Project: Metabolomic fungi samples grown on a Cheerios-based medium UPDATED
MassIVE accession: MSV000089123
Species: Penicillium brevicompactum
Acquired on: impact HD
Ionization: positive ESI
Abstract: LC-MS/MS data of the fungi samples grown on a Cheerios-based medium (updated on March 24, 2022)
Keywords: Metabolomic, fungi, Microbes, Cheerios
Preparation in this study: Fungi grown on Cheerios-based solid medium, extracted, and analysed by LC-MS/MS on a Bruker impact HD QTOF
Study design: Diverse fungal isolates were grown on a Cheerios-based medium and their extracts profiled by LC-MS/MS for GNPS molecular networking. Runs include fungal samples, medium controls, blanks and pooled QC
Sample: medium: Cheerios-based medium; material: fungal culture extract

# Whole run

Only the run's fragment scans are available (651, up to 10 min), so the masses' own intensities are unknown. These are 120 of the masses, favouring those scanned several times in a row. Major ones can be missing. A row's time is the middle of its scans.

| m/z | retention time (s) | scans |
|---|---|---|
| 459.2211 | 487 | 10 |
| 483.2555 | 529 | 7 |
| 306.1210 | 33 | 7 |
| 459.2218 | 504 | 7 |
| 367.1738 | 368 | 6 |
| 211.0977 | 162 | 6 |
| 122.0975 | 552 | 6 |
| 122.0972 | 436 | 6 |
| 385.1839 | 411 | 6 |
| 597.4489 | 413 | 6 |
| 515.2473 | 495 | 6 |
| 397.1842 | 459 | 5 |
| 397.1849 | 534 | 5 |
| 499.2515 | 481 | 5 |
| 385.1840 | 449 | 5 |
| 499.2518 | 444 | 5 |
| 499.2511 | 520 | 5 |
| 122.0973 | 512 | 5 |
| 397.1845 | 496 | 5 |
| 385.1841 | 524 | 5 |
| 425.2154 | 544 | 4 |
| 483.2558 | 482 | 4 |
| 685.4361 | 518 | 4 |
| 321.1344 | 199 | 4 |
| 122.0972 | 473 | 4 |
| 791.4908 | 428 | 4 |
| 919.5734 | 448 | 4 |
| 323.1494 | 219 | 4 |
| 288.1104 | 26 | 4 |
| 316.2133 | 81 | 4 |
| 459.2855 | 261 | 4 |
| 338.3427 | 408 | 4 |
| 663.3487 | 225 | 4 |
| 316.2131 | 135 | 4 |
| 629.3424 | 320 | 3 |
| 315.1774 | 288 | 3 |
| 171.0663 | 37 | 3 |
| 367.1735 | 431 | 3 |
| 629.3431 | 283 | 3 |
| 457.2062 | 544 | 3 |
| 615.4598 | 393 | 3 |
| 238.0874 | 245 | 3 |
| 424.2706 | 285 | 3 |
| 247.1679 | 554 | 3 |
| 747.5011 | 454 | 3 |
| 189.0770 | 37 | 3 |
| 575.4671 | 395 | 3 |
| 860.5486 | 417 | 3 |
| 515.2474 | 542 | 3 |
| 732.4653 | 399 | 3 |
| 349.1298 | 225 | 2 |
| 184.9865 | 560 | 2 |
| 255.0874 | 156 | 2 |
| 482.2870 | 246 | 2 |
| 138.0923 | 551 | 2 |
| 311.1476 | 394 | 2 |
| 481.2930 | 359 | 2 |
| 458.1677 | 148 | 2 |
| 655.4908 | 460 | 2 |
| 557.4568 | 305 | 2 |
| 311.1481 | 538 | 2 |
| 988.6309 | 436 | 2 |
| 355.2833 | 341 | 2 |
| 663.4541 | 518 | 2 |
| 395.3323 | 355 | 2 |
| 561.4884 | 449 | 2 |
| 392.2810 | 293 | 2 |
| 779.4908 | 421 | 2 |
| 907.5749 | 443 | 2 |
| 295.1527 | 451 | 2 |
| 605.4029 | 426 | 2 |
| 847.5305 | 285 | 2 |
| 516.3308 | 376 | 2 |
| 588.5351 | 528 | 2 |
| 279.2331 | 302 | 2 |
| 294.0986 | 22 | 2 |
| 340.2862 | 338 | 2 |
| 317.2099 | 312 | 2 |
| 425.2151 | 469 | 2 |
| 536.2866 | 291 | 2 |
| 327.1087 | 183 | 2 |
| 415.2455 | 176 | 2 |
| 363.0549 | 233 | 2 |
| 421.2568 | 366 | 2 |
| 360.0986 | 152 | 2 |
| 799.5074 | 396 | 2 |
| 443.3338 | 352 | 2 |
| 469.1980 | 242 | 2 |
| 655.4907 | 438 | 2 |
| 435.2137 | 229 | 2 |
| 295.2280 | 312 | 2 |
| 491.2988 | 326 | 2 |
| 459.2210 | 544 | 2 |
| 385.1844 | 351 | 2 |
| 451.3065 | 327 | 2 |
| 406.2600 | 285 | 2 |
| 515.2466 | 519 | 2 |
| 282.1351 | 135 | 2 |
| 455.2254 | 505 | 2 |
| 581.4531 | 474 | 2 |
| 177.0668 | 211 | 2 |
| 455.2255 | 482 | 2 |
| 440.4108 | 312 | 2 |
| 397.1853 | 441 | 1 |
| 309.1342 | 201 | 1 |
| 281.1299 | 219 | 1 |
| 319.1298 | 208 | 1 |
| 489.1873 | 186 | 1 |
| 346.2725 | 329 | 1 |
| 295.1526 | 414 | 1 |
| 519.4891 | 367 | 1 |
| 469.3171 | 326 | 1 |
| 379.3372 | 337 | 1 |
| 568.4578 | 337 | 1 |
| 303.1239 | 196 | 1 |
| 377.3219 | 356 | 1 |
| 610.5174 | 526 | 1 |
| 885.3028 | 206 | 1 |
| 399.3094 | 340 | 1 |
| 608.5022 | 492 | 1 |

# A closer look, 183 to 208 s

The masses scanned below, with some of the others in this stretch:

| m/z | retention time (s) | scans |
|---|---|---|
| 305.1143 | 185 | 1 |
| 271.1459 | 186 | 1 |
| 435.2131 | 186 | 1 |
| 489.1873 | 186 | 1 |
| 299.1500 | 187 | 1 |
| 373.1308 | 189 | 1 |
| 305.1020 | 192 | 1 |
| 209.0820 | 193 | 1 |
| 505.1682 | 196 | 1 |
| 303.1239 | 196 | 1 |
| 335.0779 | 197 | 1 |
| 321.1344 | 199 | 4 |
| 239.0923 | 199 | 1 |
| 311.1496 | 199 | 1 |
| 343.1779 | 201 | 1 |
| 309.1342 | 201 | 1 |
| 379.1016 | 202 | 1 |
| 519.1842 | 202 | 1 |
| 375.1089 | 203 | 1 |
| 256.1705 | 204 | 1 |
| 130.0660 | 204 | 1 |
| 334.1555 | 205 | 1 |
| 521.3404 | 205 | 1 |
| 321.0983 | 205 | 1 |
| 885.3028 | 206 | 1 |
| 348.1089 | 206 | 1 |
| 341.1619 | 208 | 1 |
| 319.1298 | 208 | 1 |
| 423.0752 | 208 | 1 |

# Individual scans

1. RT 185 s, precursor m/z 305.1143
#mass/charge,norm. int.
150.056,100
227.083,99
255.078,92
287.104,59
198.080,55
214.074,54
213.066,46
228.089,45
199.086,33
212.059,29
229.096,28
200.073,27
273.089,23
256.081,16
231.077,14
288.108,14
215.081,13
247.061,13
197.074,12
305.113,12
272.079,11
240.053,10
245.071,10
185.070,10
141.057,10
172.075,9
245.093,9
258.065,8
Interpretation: Ion C15H17N2O5+, likely [M+H]+ of C15H16N2O5; structure open.
Ranked candidates for C15H16N2O5 [M+H]+: COc1ccc(-c2c(N)cnc(C(=O)O)c2C)c(O)c1OC: 32%; something else: 68%
Peak formulas, by exact mass: m/z 141.057 C7H9O3+; m/z 150.056 C8H8NO2+; m/z 197.074 C12H9N2O+; m/z 199.086 C12H11N2O+; m/z 200.073 C12H10NO2+; m/z 213.066 C12H9N2O2+ (loss of C3H8O3); m/z 227.083 C13H11N2O2+ (loss of C2H6O3); m/z 231.077 C12H11N2O3+ (loss of C3H6O2); m/z 245.093 C13H13N2O3+ (loss of C2H4O2); m/z 247.061 C13H11O5+ (loss of C2H6N2); m/z 255.078 C14H11N2O3+; m/z 273.089 C14H13N2O4+ (loss of CH4O); m/z 287.104 C15H15N2O4+ (loss of H2O); m/z 305.113 precursor

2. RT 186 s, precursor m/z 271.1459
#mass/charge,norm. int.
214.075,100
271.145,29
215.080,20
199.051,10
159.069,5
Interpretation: Level 2: Quinolactacin A | C16H18N2O2 | [M+H]+ | c1cccc2c1c(=O)c1c(n2C)C(C(C)CC)NC1=O.
Peak formulas, by exact mass: m/z 199.051 C11H7N2O2+ (loss of C5H12); m/z 271.145 precursor

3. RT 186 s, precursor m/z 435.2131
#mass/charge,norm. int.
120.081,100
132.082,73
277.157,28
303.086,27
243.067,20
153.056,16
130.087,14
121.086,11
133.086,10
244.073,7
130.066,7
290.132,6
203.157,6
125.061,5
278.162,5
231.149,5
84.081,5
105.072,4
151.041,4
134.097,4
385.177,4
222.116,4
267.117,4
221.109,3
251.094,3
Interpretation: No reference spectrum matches. Candidate ion formulas, none certain: C22H31N2O7+, score 0.15. By mass alone: 132.082 C9H10N+, 130.066 C9H8N+, 120.081 C8H10N+. Often a marker: 120.081 (phenylalanine immonium); isomers are possible.

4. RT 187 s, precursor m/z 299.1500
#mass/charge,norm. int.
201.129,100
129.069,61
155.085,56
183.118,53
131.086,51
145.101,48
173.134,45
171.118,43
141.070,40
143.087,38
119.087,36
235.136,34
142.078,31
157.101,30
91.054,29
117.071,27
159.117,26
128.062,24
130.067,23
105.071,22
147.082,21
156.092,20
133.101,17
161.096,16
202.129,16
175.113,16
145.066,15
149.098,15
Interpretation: Ion C15H23O6+, likely [M+H]+ of C15H22O6; structure open.
Peak formulas, by exact mass: m/z 91.054 C7H7+; m/z 105.071 C8H9+; m/z 117.071 C9H9+; m/z 119.087 C9H11+; m/z 131.086 C10H11+; m/z 133.101 C10H13+; m/z 141.070 C11H9+; m/z 143.087 C11H11+; m/z 145.066 C10H9O+; m/z 145.101 C11H13+; m/z 147.082 C10H11O+; m/z 149.098 C10H13O+; m/z 155.085 C12H11+; m/z 159.117 C12H15+; m/z 171.118 C13H15+; m/z 173.134 C13H17+; m/z 175.113 C12H15O+; m/z 183.118 C14H15+; m/z 201.129 C14H17O+; m/z 235.136 C14H19O3+ (loss of CH2O2 + H2O)

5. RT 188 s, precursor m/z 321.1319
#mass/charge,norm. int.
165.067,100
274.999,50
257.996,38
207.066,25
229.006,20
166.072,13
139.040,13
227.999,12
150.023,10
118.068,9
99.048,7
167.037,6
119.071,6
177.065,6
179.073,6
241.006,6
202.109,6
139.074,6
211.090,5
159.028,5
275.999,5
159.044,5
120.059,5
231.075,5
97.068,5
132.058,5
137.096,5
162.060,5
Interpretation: Tentative composition C17H21O6+. A better scan would help confirm this. Much of the strong signal is not assigned to this ion.

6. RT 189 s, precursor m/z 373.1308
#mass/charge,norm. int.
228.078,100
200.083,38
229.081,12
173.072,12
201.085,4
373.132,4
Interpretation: Tentatively Alantrypinone, CC12NC(=O)C(CC13C(=O)Nc1ccccc13)n1c2nc2ccccc2c1=O (C21H16N4O3, [M+H]+).
Ranked candidates for C21H16N4O3 [M+H]+: Alantrypinone, CC12NC(=O)C(CC13C(=O)Nc1ccccc13)n1c2nc2ccccc2c1=O: 60%; something else: 40%
Peak formulas, by exact mass: m/z 173.072 C10H9N2O+; m/z 200.083 C11H10N3O+; m/z 228.078 C12H10N3O2+; m/z 373.132 precursor

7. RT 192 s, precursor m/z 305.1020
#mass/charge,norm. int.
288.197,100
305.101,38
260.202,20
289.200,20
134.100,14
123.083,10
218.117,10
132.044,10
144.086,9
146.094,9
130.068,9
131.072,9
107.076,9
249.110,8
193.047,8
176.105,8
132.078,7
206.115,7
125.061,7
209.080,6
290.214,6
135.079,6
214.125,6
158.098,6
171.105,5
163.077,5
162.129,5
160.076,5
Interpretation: Tentative composition C16H17O6+. A better scan would help confirm this. Much of the strong signal is not assigned to this ion.

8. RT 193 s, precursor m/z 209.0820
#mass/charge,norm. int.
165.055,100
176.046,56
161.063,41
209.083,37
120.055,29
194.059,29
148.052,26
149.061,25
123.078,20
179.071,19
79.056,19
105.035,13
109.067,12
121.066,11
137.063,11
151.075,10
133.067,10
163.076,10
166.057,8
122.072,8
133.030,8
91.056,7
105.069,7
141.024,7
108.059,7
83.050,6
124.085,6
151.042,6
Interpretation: Ion C11H13O4+, likely [M+H]+ of C11H12O4; structure open.
Peak formulas, by exact mass: m/z 79.056 C6H7+; m/z 83.050 C5H7O+; m/z 91.056 C7H7+; m/z 105.035 C7H5O+; m/z 121.066 C8H9O+ (loss of C3H4O3); m/z 133.030 C8H5O2+ (loss of C3H8O2); m/z 149.061 C9H9O2+ (loss of C2H4O2); m/z 163.076 C10H11O2+ (loss of CH2O2); m/z 165.055 C9H9O3+ (loss of C2H4O); m/z 179.071 C10H11O3+ (loss of CH2O)

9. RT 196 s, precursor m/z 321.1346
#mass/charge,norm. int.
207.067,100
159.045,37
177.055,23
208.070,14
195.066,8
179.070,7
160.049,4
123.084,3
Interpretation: Formula C17H20O6, ion [M+H]+. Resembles mycophenolic acid (COc1c(C)c2c(c(O)c1CC=C(C)CCC(=O)O)C(=O)OC2) but not peak for peak; possibly an isomer.
Peak formulas, by exact mass: m/z 159.045 C10H7O2+; m/z 177.055 C10H9O3+; m/z 179.070 C10H11O3+; m/z 195.066 C10H11O4+; m/z 207.067 C11H11O4+

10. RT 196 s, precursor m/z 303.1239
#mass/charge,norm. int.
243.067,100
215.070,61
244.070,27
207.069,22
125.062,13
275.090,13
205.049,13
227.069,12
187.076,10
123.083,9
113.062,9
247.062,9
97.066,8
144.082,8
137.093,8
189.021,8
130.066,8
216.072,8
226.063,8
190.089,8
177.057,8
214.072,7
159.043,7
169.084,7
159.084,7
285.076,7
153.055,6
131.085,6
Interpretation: Ion formula C17H19O5+; adduct and structure open.
Peak formulas, by exact mass: m/z 97.066 C6H9O+; m/z 153.055 C8H9O3+; m/z 177.057 C10H9O3+; m/z 187.076 C12H11O2+; m/z 215.070 C13H11O3+ (loss of C4H8O2); m/z 243.067 C14H11O4+ (loss of C3H8O); m/z 247.062 C13H11O5+ (loss of C4H8)

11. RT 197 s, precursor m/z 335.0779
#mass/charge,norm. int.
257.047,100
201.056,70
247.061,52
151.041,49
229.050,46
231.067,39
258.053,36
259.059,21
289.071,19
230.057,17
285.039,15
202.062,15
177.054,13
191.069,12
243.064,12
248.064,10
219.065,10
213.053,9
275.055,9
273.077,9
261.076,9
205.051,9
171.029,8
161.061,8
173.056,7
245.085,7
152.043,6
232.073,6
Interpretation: Ion C16H15O8+, likely [M+H]+ of C16H14O8; structure open.
Ranked candidates for C16H14O8 [M+H]+: COC(=O)C12Oc3cc(C)cc(O)c3C(=O)C1=C(O)OC=CC2O: 9%; conioxepinol C, COC(=O)C1(O)c2c(oc3cc(C)cc(O)c3c2=O)OC=CC1O: 8%; something else: 83%
Peak formulas, by exact mass: m/z 151.041 C8H7O3+; m/z 161.061 C10H9O2+; m/z 171.029 C7H7O5+; m/z 201.056 C12H9O3+; m/z 205.051 C11H9O4+; m/z 219.065 C12H11O4+; m/z 229.050 C13H9O4+; m/z 231.067 C13H11O4+; m/z 247.061 C13H11O5+ (loss of C3H4O3); m/z 257.047 C14H9O5+ (loss of C2H6O3); m/z 261.076 C14H13O5+ (loss of C2H2O3); m/z 273.077 C15H13O5+ (loss of CH2O3); m/z 275.055 C14H11O6+ (loss of C2H4O2); m/z 285.039 C15H9O6+; m/z 289.071 C15H13O6+ (loss of CH2O2)

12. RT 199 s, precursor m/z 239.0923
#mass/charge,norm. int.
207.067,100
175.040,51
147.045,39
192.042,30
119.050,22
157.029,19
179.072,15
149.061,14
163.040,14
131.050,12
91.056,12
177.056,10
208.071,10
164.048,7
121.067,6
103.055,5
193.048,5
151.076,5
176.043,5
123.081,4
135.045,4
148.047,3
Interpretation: Likely Methyl sinapate, COC(=O)C=Cc1cc(OC)c(O)c(OC)c1 (C12H14O5, [M+H]+). Likely class: Cinnamic acids and derivatives.
Ranked candidates for C12H14O5 [M+H]+: Methyl sinapate, COC(=O)C=Cc1cc(OC)c(O)c(OC)c1: 72%; methyl 5-hydroxy-4-methoxy-2-(1-methoxyethenyl)benzoate, C=C(OC)c1cc(OC)c(O)cc1C(=O)OC: 7%; something else: 21%
Peak formulas, by exact mass: m/z 91.056 C7H7+ benzyl/tropylium; m/z 103.055 C8H7+; m/z 119.050 C8H7O+; m/z 121.067 C8H9O+; m/z 123.081 C8H11O+; m/z 131.050 C9H7O+; m/z 135.045 C8H7O2+; m/z 147.045 C9H7O2+ coumaroyl acylium; m/z 149.061 C9H9O2+ (loss of C3H6O3); m/z 151.076 C9H11O2+ (loss of C3H4O3); m/z 163.040 C9H7O3+ caffeoyl acylium; m/z 175.040 C10H7O3+; m/z 177.056 C10H9O3+ feruloyl acylium; m/z 179.072 C10H11O3+ (piece *C=Cc1cc(OC)c(O)c(OC)c1); m/z 207.067 C11H11O4+ (loss of CH4O)

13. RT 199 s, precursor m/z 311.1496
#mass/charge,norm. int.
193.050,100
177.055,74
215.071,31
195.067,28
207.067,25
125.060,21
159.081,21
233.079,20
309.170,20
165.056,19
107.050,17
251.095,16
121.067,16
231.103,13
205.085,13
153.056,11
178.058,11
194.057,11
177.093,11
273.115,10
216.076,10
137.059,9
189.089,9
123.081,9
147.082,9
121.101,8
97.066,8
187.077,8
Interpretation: Ion C16H23O6+, likely [M+H]+ of C16H22O6; structure open.
Peak formulas, by exact mass: m/z 97.066 C6H9O+; m/z 107.050 C7H7O+; m/z 123.081 C8H11O+; m/z 125.060 C7H9O2+; m/z 147.082 C10H11O+; m/z 153.056 C8H9O3+; m/z 159.081 C11H11O+; m/z 165.056 C9H9O3+; m/z 177.055 C10H9O3+; m/z 177.093 C11H13O2+; m/z 193.050 C10H9O4+; m/z 195.067 C10H11O4+; m/z 207.067 C11H11O4+; m/z 215.071 C13H11O3+; m/z 231.103 C14H15O3+; m/z 251.095 C13H15O5+ (loss of C3H8O)

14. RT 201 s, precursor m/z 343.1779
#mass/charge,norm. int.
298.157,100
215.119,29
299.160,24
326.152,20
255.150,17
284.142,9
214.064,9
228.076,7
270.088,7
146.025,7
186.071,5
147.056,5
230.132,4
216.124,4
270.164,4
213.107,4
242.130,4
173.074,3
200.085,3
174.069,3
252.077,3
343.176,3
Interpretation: [M+H]+ of C18H22N4O3; a weak lead is Polonimide C, CC(C)CC1NC(=O)C(CCC(N)=O)n2c1nc1ccccc1c2=O or something close to it. Likely class: Diazanaphthalenes.
Ranked candidates for C18H22N4O3 [M+H]+: Polonimide C, CC(C)CC1NC(=O)C(CCC(N)=O)n2c1nc1ccccc1c2=O: 41%; CCC(C)C1NC(=O)C(CCC(N)=O)n2c1nc1ccccc1c2=O: 21%; something else: 38%
Peak formulas, by exact mass: m/z 147.056 C8H7N2O+; m/z 215.119 C13H15N2O+; m/z 228.076 C12H10N3O2+; m/z 255.150 C16H19N2O+ (loss of C2H4N2O2); m/z 270.088 C14H12N3O3+ (loss of C4H11N); m/z 284.142 C16H18N3O2+ (loss of C2H5NO); m/z 298.157 C17H20N3O2+ (loss of CH3NO); m/z 326.152 C18H20N3O3+ (loss of NH3); m/z 343.176 precursor

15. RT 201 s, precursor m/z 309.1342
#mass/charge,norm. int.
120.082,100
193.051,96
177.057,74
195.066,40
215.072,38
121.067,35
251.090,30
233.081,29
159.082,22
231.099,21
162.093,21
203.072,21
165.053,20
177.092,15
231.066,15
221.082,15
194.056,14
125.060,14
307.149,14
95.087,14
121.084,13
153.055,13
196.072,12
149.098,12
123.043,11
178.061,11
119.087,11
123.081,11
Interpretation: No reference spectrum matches. No formula scored well. Mass differences fit C5H8O4 to 177.092. By mass alone: 149.098 C10H13O+, 121.067 C8H9O+, 120.082 C8H10N+, 119.087 C9H11+, 95.087 C7H11+. Often a marker: 120.082 (phenylalanine immonium); isomers are possible.

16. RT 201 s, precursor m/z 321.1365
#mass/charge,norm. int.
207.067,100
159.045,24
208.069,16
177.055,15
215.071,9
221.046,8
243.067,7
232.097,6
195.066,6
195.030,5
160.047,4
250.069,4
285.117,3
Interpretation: Tentative: mycophenolic acid (C17H20O6, [M+H]+), COc1c(C)c2c(c(O)c1CC=C(C)CCC(=O)O)C(=O)OC2, or a close isomer.
Peak formulas, by exact mass: m/z 159.045 C10H7O2+; m/z 177.055 C10H9O3+; m/z 195.066 C10H11O4+; m/z 207.067 C11H11O4+

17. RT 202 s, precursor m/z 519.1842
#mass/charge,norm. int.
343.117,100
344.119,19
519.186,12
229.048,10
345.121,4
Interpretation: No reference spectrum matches. Candidate ion formulas, none certain: C21H31N2O13+, score 0.21.

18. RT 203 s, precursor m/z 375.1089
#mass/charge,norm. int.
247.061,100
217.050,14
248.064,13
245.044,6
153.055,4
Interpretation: Tentative composition C19H19O8+.
Peak formulas, by exact mass: m/z 217.050 C12H9O4+; m/z 245.044 C13H9O5+; m/z 247.061 C13H11O5+

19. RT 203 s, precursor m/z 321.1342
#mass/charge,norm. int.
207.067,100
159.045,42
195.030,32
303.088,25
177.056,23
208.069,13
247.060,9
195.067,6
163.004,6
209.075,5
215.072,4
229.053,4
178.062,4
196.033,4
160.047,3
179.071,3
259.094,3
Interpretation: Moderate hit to mycophenolic acid, COc1c(C)c2c(c(O)c1CC=C(C)CCC(=O)O)C(=O)OC2; C17H20O6 as [M+H]+. The formula is firmer than the structure.
Peak formulas, by exact mass: m/z 159.045 C10H7O2+; m/z 177.056 C10H9O3+; m/z 179.071 C10H11O3+; m/z 195.067 C10H11O4+; m/z 207.067 C11H11O4+

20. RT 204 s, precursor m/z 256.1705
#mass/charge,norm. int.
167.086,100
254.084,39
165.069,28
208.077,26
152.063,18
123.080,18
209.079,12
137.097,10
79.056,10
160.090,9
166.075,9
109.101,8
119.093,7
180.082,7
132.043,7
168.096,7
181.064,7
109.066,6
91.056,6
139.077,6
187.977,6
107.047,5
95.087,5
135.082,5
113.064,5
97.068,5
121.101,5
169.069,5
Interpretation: Ion formula C17H22NO+; adduct and structure open.
Peak formulas, by exact mass: m/z 95.087 C7H11+; m/z 109.066 C7H9O+; m/z 109.101 C8H13+; m/z 121.101 C9H13+; m/z 123.080 C8H11O+; m/z 135.082 C9H11O+; m/z 137.097 C9H13O+; m/z 167.086 C13H11+ (loss of C4H11NO)

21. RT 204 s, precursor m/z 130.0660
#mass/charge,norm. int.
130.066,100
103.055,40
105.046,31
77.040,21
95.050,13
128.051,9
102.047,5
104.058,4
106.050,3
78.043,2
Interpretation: Quinoline, C9H7N, [M+H]+, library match (level 2). SMILES c1ccc2ncccc2c1 The spectrum does not separate it from Isoquinoline (c1ccc2cnccc2c1).
Peak formulas, by exact mass: m/z 77.040 C6H5+ (loss of C3H3N); m/z 103.055 C8H7+ (loss of HCN); m/z 130.066 precursor

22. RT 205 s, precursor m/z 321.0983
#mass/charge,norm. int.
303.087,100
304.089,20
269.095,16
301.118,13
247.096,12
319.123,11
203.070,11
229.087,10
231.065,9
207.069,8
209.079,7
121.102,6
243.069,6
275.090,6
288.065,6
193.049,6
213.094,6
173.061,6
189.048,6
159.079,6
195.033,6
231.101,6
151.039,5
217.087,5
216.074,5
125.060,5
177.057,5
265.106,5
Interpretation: Ion formula C16H17O7+; adduct and structure open.
Peak formulas, by exact mass: m/z 121.102 C9H13+; m/z 125.060 C7H9O2+; m/z 151.039 C8H7O3+; m/z 173.061 C11H9O2+; m/z 177.057 C10H9O3+; m/z 193.049 C10H9O4+; m/z 203.070 C12H11O3+; m/z 213.094 C14H13O2+; m/z 217.087 C13H13O3+; m/z 229.087 C14H13O3+ (loss of C2H4O4); m/z 231.065 C13H11O4+ (loss of C3H6O3); m/z 303.087 C16H15O6+ (loss of H2O)

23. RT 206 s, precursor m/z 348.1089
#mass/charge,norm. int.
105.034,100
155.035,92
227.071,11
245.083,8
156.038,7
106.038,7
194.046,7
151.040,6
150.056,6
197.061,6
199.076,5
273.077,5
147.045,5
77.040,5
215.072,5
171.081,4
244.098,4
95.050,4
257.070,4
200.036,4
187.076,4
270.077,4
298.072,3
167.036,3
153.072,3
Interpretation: Ion formula C17H18NO7+; adduct and structure open.
Peak formulas, by exact mass: m/z 77.040 C6H5+; m/z 95.050 C6H7O+; m/z 105.034 C7H5O+; m/z 147.045 C9H7O2+; m/z 150.056 C8H8NO2+; m/z 151.040 C8H7O3+; m/z 155.035 C7H7O4+; m/z 171.081 C12H11O+; m/z 194.046 C9H8NO4+; m/z 197.061 C13H9O2+; m/z 199.076 C13H11O2+; m/z 215.072 C13H11O3+; m/z 227.071 C14H11O3+; m/z 244.098 C14H14NO3+; m/z 245.083 C14H13O4+; m/z 273.077 C15H13O5+ (loss of C2H5NO2)

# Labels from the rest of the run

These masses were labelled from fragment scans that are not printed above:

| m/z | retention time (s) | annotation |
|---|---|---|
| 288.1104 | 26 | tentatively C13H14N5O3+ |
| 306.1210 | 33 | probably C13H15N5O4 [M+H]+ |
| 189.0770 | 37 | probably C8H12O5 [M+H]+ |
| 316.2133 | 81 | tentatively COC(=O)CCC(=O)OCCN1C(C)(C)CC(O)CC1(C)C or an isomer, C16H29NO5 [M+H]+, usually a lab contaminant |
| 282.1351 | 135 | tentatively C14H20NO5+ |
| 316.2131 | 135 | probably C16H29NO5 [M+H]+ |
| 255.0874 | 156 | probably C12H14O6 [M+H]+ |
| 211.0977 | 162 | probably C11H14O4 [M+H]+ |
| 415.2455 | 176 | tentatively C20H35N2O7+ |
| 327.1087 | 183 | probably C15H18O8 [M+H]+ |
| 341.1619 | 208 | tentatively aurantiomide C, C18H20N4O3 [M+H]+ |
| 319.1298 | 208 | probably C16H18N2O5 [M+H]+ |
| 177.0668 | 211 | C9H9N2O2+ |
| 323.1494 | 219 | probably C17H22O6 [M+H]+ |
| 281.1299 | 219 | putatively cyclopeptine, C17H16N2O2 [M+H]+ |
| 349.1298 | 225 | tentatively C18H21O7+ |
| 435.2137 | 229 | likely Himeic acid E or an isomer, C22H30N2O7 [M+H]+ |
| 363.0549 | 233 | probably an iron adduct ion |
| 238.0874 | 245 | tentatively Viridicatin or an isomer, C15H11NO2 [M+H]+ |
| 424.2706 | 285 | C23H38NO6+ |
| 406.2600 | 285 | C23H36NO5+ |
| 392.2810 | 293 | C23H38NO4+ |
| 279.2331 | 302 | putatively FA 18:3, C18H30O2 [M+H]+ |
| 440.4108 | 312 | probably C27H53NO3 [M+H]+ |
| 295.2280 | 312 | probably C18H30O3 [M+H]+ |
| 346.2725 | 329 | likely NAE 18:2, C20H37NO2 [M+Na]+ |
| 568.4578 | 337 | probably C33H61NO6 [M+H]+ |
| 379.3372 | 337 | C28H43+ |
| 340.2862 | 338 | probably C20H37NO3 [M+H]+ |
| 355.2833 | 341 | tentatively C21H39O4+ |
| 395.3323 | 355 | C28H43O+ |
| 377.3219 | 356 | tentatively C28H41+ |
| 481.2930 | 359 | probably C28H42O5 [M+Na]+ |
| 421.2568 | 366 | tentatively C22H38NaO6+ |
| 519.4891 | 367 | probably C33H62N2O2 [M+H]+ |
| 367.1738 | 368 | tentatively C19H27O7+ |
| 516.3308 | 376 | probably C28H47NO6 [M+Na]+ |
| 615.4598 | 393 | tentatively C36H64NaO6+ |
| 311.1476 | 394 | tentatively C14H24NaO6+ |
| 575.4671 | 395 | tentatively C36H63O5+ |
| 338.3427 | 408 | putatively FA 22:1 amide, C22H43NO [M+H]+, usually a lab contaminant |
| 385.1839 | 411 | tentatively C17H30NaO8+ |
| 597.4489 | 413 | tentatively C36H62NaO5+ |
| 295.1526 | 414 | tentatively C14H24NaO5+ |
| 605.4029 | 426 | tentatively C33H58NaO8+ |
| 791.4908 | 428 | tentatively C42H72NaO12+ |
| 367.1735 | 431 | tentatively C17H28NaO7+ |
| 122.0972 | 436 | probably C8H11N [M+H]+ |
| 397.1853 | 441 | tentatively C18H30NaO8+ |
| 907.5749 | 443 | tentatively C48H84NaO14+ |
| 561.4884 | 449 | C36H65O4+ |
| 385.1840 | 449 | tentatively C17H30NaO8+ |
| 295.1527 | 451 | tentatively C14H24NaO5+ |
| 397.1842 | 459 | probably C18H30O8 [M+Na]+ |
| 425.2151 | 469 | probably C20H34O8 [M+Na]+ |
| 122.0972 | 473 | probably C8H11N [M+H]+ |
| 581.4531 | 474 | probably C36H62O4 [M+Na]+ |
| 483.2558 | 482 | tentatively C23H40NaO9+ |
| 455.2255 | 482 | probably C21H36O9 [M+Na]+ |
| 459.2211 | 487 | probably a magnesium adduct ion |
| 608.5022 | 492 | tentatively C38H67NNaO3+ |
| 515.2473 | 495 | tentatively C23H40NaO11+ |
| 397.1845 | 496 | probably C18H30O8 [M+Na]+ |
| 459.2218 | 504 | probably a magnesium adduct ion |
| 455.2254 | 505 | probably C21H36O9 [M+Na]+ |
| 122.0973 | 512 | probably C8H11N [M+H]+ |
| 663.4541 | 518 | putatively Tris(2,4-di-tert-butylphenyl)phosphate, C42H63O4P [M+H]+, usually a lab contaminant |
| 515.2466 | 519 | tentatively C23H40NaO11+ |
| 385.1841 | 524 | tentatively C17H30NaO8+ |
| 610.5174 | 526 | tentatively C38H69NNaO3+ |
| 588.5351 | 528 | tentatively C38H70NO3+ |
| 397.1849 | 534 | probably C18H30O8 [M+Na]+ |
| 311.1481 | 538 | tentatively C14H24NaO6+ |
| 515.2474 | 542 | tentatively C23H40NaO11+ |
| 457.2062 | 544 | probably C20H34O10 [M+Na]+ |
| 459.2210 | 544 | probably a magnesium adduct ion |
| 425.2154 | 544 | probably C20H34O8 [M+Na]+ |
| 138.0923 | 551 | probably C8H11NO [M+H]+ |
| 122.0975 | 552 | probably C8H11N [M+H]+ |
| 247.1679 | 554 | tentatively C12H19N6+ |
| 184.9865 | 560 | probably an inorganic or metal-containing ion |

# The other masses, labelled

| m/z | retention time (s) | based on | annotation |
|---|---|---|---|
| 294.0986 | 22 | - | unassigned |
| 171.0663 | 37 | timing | probably [M+H-H2O]+ of the molecule that gives 189.0770 (C8H12O5) |
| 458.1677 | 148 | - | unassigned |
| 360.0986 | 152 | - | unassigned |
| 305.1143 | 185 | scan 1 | probably C15H16N2O5 [M+H]+ |
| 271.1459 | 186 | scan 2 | putatively Quinolactacin A, C16H18N2O2 [M+H]+ |
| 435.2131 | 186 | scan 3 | unassigned |
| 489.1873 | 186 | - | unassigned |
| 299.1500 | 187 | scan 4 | probably C15H22O6 [M+H]+ |
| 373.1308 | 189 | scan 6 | tentatively Alantrypinone, C21H16N4O3 [M+H]+ |
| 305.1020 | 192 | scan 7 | tentatively C16H17O6+ (the spectrum may be mixed) |
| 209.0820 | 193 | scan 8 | probably C11H12O4 [M+H]+ |
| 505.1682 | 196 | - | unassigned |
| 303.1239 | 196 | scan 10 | C17H19O5+ |
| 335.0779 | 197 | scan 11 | probably C16H14O8 [M+H]+ |
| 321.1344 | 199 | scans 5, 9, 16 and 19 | tentatively mycophenolic acid or an isomer, C17H20O6 [M+H]+ |
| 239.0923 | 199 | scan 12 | likely Methyl sinapate, C12H14O5 [M+H]+ |
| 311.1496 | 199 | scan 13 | probably C16H22O6 [M+H]+ |
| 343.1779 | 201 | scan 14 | tentatively Polonimide C or an isomer, C18H22N4O3 [M+H]+ |
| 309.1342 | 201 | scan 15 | unassigned |
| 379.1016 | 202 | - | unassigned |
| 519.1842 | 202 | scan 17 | unassigned |
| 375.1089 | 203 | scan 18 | tentatively C19H19O8+ |
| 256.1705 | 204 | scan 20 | C17H22NO+ |
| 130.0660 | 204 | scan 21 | putatively Quinoline or an isomer, C9H7N [M+H]+ |
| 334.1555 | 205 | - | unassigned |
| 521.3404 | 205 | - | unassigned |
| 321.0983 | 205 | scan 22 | C16H17O7+ |
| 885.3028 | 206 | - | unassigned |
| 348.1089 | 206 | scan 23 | C17H18NO7+ |
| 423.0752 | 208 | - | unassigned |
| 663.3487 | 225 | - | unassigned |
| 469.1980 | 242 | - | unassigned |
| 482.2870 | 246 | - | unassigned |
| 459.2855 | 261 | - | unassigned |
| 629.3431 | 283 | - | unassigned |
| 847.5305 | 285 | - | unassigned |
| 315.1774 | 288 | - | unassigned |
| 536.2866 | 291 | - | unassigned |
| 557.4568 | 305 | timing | probably [2M+H]+ of the molecule that gives 279.2331 (putatively FA 18:3) |
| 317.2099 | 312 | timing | probably [M+Na]+ of the molecule that gives 295.2280 (C18H30O3) |
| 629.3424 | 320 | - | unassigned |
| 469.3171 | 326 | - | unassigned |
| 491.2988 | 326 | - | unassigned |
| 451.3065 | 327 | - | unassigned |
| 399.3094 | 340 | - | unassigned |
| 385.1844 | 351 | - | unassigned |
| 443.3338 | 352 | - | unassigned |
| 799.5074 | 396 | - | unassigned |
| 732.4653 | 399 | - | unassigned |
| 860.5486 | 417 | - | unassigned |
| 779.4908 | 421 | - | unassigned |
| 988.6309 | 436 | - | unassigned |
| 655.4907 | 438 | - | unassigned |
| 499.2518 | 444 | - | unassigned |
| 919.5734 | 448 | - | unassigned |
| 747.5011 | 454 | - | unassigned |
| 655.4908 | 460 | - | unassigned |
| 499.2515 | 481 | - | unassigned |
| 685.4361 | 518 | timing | probably [M+Na]+ of the molecule that gives 663.4541 (putatively Tris(2,4-di-tert-butylphenyl)phosphate), usually a lab contaminant |
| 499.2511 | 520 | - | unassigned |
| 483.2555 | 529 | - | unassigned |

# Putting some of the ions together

- At 37 s, 2 masses probably come from one molecule, C8H12O5: 189.0770 [M+H]+ and 171.0663 [M+H-H2O]+.
- At 302 s, 2 masses probably come from one molecule, putatively FA 18:3 (C18H30O2): 279.2331 [M+H]+ and 557.4568 [2M+H]+.
- At 312 s, 2 masses probably come from one molecule, C18H30O3: 295.2280 [M+H]+ and 317.2099 [M+Na]+.
- At 518 s, 2 masses probably come from one molecule, putatively Tris(2,4-di-tert-butylphenyl)phosphate (C42H63O4P), usually a lab contaminant: 663.4541 [M+H]+ and 685.4361 [M+Na]+.